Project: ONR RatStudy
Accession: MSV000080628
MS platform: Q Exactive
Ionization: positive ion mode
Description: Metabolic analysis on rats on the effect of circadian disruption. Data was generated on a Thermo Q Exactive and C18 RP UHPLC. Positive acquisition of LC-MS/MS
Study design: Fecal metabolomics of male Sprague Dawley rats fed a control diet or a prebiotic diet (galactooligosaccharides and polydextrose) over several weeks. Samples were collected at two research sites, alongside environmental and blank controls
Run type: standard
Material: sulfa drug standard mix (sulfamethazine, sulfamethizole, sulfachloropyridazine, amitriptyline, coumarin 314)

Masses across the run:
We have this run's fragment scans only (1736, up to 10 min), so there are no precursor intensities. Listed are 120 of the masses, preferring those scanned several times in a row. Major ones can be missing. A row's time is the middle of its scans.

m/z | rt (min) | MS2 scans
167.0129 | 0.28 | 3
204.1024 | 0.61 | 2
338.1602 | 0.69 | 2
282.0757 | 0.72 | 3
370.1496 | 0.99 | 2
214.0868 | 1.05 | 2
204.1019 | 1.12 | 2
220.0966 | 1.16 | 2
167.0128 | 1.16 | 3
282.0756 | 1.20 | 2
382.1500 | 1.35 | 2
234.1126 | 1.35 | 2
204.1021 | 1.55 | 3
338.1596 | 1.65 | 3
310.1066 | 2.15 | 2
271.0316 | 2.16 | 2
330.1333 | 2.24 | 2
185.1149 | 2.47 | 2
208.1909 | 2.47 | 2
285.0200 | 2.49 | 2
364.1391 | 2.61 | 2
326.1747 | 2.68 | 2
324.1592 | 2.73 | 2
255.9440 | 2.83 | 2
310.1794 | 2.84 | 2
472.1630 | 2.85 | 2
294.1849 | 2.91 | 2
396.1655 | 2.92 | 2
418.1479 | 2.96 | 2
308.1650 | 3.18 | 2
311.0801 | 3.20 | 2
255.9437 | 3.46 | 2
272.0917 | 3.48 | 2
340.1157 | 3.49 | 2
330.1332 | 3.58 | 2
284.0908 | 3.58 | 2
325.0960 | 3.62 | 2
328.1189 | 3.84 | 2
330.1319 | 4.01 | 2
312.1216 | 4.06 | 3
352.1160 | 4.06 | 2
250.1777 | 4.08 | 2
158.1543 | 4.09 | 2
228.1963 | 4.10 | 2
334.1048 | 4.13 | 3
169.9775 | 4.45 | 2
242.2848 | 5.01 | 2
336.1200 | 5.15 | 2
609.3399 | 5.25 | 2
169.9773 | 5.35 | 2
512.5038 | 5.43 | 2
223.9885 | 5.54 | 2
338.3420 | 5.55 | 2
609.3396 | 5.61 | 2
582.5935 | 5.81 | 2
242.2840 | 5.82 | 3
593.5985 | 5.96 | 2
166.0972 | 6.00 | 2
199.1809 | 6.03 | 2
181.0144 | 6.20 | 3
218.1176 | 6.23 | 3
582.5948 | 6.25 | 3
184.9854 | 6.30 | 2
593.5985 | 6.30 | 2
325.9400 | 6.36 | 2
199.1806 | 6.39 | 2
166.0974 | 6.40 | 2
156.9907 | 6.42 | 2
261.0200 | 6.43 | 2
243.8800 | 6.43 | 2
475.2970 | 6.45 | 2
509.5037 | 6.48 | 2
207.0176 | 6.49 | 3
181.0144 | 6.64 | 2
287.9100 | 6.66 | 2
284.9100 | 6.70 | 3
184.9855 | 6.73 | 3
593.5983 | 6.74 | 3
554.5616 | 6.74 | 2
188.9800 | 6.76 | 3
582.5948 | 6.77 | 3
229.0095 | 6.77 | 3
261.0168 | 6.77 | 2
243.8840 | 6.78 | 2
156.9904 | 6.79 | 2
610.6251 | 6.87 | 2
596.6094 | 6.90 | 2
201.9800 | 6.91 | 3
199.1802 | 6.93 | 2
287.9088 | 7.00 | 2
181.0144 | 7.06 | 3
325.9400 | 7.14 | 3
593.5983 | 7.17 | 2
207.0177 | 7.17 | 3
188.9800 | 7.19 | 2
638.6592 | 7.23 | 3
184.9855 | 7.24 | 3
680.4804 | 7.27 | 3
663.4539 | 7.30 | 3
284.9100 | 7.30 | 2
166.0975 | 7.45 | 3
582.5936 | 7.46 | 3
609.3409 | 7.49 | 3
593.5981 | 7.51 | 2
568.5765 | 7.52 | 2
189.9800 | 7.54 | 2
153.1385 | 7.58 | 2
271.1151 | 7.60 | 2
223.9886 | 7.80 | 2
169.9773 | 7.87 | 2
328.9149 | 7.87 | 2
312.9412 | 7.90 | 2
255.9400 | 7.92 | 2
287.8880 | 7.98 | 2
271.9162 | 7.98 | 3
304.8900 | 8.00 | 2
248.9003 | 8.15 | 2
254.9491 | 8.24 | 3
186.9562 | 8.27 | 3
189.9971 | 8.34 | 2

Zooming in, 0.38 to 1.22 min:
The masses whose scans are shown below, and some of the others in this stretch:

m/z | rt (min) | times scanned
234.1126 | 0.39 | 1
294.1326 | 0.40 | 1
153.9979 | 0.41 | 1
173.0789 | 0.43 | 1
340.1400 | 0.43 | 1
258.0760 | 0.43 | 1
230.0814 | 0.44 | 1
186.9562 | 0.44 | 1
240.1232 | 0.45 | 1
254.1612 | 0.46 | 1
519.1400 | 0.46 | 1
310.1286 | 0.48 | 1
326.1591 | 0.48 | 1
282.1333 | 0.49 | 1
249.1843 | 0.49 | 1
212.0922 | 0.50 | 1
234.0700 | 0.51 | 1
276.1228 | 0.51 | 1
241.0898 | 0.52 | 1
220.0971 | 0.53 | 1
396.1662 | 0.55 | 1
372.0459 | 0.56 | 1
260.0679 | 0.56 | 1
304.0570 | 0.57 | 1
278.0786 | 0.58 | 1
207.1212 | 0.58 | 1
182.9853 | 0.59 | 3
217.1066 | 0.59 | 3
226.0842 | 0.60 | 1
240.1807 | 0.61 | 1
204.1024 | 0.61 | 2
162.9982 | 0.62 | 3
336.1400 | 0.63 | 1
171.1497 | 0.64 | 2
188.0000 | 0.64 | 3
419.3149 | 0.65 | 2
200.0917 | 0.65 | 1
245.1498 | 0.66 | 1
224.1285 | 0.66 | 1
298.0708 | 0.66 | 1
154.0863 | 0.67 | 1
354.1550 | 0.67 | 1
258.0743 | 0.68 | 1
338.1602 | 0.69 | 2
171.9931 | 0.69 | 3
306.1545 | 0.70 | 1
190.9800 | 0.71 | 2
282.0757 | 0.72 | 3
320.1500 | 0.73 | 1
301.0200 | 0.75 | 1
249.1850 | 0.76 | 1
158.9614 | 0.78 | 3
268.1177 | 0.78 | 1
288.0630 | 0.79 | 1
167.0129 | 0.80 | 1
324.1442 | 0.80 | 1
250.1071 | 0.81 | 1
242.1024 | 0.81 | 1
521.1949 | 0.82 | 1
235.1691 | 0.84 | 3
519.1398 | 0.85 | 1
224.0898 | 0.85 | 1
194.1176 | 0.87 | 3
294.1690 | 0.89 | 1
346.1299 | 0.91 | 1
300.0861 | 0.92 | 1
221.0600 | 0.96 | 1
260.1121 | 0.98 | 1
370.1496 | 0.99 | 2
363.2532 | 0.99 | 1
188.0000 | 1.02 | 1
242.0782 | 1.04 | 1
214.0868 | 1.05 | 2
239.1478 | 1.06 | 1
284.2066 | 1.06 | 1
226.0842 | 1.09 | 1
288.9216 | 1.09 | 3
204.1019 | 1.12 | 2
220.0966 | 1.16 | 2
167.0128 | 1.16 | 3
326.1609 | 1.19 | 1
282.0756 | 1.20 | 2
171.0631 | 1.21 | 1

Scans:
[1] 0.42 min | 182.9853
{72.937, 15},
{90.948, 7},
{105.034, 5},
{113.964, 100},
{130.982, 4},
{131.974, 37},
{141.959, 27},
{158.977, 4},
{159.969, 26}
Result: Likely inorganic or metal-containing ion.

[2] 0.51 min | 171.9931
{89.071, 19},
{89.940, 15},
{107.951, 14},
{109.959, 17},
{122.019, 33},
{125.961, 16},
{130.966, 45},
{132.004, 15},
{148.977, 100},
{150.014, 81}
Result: Likely inorganic or metal-containing ion. This scan alone may not settle the call.

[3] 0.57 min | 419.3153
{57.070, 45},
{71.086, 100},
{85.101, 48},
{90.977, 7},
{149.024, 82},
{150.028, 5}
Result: Likely formula C26H42O4 ([M+H]+, ion C26H43O4+). Likely class: Benzene and substituted derivatives.
Fragment ions:
- 149.024 C8H5O3+
- 85.101 C6H13+
- 71.086 C5H11+
- 57.070 C4H9+

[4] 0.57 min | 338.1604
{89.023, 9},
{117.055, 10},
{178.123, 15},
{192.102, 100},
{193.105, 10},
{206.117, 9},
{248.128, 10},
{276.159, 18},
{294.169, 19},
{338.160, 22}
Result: Likely formula C17H23NO6 ([M+H]+, ion C17H24NO6+).
Fragment ions:
- 338.160 C17H24NO6+ (precursor)
- 294.169 C16H24NO4+ (loss of CO2)
- 276.159 C16H22NO3+ (loss of CH2O3)
- 248.128 C14H18NO3+ (loss of C3H6O3)
- 206.117 C12H16NO2+
- 192.102 C11H14NO2+
- 178.123 C11H16NO+
- 117.055 C5H9O3+
- 89.023 C3H5O3+

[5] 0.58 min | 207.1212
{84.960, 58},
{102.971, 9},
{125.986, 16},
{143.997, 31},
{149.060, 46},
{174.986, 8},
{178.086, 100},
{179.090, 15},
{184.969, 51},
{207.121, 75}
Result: No confident formula. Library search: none.

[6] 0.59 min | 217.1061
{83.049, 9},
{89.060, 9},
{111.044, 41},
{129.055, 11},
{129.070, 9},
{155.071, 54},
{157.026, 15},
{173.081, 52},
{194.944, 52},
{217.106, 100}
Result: Tentative composition C10H17O5+. This scan alone may not settle the call.
Fragment ions:
- 217.106 C10H17O5+ (precursor)
- 173.081 C8H13O4+ (loss of C2H4O)
- 155.071 C8H11O3+ (loss of C2H6O2)
- 129.055 C6H9O3+ (loss of C4H8O2)
- 111.044 C6H7O2+
- 89.060 C4H9O2+
- 83.049 C5H7O+
Structure candidates for C10H16O5 [M+H]+, most likely first:
- Lactone G (AA-DEG), O=C1CCCCC(=O)OCCOCCO1 45%
- not listed 55%

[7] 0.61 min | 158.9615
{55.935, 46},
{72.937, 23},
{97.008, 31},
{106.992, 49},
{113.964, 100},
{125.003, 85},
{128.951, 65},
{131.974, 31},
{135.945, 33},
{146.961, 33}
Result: Likely salt cluster ion.

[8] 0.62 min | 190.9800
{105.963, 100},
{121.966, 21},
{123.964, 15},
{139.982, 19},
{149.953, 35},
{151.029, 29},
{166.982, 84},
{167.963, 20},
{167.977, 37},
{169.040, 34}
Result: Likely inorganic or metal-containing ion.

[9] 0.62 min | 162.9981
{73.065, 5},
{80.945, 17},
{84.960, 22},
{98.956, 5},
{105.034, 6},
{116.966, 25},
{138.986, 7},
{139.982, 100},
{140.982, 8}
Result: Likely inorganic or metal-containing ion.

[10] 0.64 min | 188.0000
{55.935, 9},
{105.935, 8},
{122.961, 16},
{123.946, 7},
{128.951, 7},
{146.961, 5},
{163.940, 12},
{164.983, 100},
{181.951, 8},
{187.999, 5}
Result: Likely inorganic or metal-containing ion.

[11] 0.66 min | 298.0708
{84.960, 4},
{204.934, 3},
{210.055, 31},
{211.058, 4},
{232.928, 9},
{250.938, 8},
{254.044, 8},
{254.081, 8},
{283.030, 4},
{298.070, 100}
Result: Precursor loses CO2 to 254.081. No confident formula. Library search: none.

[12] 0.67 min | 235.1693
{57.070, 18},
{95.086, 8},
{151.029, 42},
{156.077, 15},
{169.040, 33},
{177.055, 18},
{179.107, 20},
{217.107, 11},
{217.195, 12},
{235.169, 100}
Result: Likely formula C15H22O2 ([M+H]+, ion C15H23O2+).

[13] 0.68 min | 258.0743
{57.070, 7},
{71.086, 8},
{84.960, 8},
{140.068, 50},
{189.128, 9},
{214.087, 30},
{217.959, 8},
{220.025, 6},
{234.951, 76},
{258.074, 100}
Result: Fragments with one fitting formula: 71.086 C5H11+, 57.070 C4H9+. No confident formula. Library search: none.

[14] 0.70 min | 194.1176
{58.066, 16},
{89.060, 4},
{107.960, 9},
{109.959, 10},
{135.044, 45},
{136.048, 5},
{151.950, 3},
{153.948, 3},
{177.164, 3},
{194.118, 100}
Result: Likely formula C11H15NO2 ([M+H]+, ion C11H16NO2+).
Fragment ions:
- 194.118 C11H16NO2+ (precursor)
- 135.044 C8H7O2+ (loss of C3H9N)
- 58.066 C3H8N+

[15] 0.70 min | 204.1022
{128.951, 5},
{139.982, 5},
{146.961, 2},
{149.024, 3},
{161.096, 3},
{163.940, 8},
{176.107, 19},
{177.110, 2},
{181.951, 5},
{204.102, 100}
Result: Tentative composition C12H14NO2+.

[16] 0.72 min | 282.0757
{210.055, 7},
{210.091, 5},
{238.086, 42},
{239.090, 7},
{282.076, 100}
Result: Likely formula C16H11NO4 ([M+H]+, ion C16H12NO4+).
Fragment ions:
- 282.076 C16H12NO4+ (precursor)
- 238.086 C15H12NO2+ (loss of CO2)
- 210.091 C14H12NO+ (loss of C2O3)
- 210.055 C13H8NO2+ (loss of C3H4O2)

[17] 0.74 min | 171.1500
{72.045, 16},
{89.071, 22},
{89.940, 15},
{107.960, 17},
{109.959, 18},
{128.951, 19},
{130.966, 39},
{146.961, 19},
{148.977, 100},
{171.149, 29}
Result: Tentative composition C9H19N2O+. Much of the strong signal is not assigned to this ion.

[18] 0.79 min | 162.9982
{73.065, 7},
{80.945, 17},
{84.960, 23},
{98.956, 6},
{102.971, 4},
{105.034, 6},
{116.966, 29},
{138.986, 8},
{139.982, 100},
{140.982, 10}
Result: Likely inorganic or metal-containing ion.

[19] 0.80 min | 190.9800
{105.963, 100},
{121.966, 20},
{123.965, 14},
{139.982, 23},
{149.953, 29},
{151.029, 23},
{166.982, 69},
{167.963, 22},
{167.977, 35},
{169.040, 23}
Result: Likely inorganic or metal-containing ion.

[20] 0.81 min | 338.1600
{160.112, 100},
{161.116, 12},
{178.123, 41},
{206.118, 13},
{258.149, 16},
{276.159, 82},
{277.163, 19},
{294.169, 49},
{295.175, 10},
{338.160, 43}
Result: Likely formula C17H23NO6 ([M+H]+, ion C17H24NO6+).
Fragment ions:
- 338.160 C17H24NO6+ (precursor)
- 294.169 C16H24NO4+ (loss of CO2)
- 276.159 C16H22NO3+ (loss of CH2O3)
- 258.149 C16H20NO2+ (loss of CH4O4)
- 206.118 C12H16NO2+
- 178.123 C11H16NO+
- 160.112 C11H14N+

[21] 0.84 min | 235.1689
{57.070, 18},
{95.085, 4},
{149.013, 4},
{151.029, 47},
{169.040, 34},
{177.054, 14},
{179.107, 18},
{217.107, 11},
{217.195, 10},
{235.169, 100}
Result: Likely formula C15H22O2 ([M+H]+, ion C15H23O2+).

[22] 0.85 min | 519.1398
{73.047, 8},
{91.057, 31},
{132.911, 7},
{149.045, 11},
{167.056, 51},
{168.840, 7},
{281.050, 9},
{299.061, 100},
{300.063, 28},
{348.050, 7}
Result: Likely siloxane background ion.

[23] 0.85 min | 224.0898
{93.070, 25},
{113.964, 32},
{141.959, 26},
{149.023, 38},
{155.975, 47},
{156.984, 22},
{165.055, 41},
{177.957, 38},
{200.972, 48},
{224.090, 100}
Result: Tentative composition C9H15NNaO4+. Another ion of the same compound would help confirm this.

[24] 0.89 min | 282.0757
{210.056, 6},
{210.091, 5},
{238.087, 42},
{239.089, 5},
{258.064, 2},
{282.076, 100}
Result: Likely formula C16H11NO4 ([M+H]+, ion C16H12NO4+).
Fragment ions:
- 282.076 C16H12NO4+ (precursor)
- 238.087 C15H12NO2+ (loss of CO2)
- 210.091 C14H12NO+ (loss of C2O3)
- 210.056 C13H8NO2+ (loss of C3H4O2)

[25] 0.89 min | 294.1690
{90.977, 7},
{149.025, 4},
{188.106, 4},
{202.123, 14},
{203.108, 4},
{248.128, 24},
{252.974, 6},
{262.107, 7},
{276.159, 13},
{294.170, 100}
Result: Tentative composition C16H24NO4+. This scan alone may not settle the call.
Fragment ions:
- 294.170 C16H24NO4+ (precursor)
- 276.159 C16H22NO3+ (loss of H2O)
- 248.128 C14H18NO3+ (loss of C2H6O)
- 203.108 C13H15O2+ (loss of C3H9NO2)
- 202.123 C13H16NO+ (loss of C3H8O3)
- 188.106 C12H14NO+

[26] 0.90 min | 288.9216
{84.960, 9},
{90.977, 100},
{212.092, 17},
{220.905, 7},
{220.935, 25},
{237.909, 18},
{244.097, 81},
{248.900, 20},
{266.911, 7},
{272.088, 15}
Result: Likely inorganic or metal-containing ion. This scan alone may not settle the call.

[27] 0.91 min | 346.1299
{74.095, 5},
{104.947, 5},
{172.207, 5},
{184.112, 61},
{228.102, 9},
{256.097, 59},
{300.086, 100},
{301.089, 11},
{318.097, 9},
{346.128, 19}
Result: Likely formula C18H19NO6 ([M+H]+, ion C18H20NO6+).
Fragment ions:
- 346.128 C18H20NO6+ (precursor)
- 318.097 C16H16NO6+ (loss of C2H4)
- 300.086 C16H14NO5+ (loss of C2H6O)
- 256.097 C15H14NO3+ (loss of C3H6O3)
- 228.102 C14H14NO2+
- 184.112 C13H14N+

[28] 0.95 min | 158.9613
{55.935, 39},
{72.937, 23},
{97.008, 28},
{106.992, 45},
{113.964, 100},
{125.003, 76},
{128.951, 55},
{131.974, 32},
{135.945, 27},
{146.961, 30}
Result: Likely salt cluster ion.

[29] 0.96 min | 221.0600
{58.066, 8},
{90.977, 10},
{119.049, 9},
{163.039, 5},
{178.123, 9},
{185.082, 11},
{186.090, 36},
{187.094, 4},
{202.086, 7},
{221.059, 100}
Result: Likely formula C10H9ClN4 ([M+H]+, ion C10H10ClN4+).

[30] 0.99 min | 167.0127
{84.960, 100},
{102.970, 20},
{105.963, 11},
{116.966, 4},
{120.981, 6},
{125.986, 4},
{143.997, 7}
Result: Likely inorganic or metal-containing ion.

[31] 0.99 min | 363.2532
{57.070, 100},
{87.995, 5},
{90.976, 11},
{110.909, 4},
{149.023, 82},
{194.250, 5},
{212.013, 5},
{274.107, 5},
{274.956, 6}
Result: Likely formula C22H34O4 ([M+H]+, ion C22H35O4+).
Fragment ions:
- 149.023 C8H5O3+
- 57.070 C4H9+
Structure candidates for C22H34O4 [M+H]+, most likely first:
- Diisoheptyl phthalate, CC(C)CCCCOC(=O)c1ccccc1C(=O)OCCCCC(C)C 23%
- Diheptyl phthalate, CCCCCCCOC(=O)c1ccccc1C(=O)OCCCCCCC 18%
- not listed 59%

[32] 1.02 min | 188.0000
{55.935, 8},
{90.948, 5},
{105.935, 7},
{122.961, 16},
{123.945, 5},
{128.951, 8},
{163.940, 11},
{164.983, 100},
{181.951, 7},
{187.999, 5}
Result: Likely inorganic or metal-containing ion.

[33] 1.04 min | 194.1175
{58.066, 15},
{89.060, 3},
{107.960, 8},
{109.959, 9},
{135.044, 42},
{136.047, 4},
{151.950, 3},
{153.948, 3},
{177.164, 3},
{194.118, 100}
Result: Likely formula C11H15NO2 ([M+H]+, ion C11H16NO2+).
Fragment ions:
- 194.118 C11H16NO2+ (precursor)
- 135.044 C8H7O2+ (loss of C3H9N)
- 58.066 C3H8N+

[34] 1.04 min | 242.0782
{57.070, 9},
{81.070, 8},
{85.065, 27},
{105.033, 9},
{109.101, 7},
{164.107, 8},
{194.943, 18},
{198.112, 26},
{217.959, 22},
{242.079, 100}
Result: Composition C12H13NNaO3+; not identified further. Another ion of the same compound would help confirm this.

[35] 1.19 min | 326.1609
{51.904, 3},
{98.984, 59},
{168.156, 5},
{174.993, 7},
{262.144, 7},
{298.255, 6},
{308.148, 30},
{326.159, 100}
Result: Tentative composition C16H24NO6+.

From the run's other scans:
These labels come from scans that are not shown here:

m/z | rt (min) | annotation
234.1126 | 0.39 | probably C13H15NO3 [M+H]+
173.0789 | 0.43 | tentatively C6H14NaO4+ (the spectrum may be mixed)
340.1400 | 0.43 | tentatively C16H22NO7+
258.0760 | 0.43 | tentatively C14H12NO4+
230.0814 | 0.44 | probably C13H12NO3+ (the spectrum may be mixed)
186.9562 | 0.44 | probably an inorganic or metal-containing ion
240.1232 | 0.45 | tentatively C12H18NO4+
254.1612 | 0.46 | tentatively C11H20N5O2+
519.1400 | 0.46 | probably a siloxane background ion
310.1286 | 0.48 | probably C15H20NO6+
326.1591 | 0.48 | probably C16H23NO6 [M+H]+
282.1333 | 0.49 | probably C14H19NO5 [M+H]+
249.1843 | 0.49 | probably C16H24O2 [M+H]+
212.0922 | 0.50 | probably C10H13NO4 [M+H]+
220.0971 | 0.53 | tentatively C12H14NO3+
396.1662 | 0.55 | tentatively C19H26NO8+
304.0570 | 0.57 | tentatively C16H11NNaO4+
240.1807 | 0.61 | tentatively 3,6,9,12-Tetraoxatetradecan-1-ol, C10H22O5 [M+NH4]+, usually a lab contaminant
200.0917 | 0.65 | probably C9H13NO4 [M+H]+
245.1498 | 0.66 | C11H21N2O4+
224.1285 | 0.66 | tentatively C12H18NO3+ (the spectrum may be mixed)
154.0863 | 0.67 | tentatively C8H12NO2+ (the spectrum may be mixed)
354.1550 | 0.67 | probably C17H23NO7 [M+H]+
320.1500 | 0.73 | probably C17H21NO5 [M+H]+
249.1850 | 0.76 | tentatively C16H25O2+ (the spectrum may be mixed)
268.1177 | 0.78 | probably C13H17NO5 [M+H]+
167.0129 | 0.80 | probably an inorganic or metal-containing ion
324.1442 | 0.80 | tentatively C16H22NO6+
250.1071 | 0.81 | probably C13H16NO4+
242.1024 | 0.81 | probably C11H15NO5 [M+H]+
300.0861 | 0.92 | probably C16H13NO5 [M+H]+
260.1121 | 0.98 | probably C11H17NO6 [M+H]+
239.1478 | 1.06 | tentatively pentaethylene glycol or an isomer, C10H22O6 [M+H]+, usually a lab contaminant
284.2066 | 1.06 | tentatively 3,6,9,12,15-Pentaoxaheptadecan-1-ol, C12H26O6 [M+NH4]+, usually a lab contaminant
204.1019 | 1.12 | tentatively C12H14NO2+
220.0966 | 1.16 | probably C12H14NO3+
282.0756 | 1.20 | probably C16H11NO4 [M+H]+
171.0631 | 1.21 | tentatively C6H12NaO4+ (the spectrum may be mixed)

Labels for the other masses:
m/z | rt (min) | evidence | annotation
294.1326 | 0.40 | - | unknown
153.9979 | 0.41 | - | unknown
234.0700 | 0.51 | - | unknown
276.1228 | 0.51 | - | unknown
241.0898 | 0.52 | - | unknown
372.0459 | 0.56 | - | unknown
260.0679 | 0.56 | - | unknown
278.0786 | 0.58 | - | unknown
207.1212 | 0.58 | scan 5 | unknown
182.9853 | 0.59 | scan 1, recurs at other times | probably an inorganic or metal-containing ion (perhaps background, or a peak's tail)
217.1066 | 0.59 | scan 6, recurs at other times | tentatively C10H17O5+ (perhaps background, or a peak's tail)
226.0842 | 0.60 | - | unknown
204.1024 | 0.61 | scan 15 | tentatively C12H14NO2+
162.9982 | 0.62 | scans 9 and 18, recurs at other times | probably an inorganic or metal-containing ion (perhaps background, or a peak's tail)
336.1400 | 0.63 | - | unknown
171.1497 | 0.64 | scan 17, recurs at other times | tentatively C9H19N2O+ (the spectrum may be mixed) (perhaps background, or a peak's tail)
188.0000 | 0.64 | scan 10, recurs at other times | probably an inorganic or metal-containing ion (perhaps background, or a peak's tail)
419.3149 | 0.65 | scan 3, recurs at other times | probably C26H42O4 [M+H]+ (perhaps background, or a peak's tail)
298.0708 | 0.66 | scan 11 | unknown
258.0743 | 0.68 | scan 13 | unknown
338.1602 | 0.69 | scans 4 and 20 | probably C17H23NO6 [M+H]+
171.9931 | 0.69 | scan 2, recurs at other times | probably an inorganic or metal-containing ion (perhaps background, or a peak's tail)
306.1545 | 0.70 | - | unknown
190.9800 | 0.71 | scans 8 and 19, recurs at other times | probably an inorganic or metal-containing ion (perhaps background, or a peak's tail)
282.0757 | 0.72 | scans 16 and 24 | probably C16H11NO4 [M+H]+
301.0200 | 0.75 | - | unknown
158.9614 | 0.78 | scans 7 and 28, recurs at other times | probably a salt cluster ion (perhaps background, or a peak's tail)
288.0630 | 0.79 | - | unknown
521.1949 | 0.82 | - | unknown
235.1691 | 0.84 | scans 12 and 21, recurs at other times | probably C15H22O2 [M+H]+ (perhaps background, or a peak's tail)
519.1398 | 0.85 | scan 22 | probably a siloxane background ion
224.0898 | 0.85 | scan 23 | tentatively C9H15NNaO4+
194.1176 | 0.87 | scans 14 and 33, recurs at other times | probably C11H15NO2 [M+H]+ (perhaps background, or a peak's tail)
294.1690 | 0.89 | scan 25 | tentatively C16H24NO4+
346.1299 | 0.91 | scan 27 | probably C18H19NO6 [M+H]+
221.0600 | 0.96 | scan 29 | probably C10H9ClN4 [M+H]+
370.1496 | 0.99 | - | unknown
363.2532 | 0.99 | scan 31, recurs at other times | probably C22H34O4 [M+H]+ (perhaps background, or a peak's tail)
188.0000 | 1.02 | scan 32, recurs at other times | probably an inorganic or metal-containing ion (perhaps background, or a peak's tail)
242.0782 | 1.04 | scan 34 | probably C12H13NNaO3+
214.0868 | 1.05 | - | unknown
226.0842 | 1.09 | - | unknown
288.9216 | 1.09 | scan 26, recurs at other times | probably an inorganic or metal-containing ion (perhaps background, or a peak's tail)
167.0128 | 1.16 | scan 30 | probably an inorganic or metal-containing ion
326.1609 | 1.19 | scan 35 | tentatively C16H24NO6+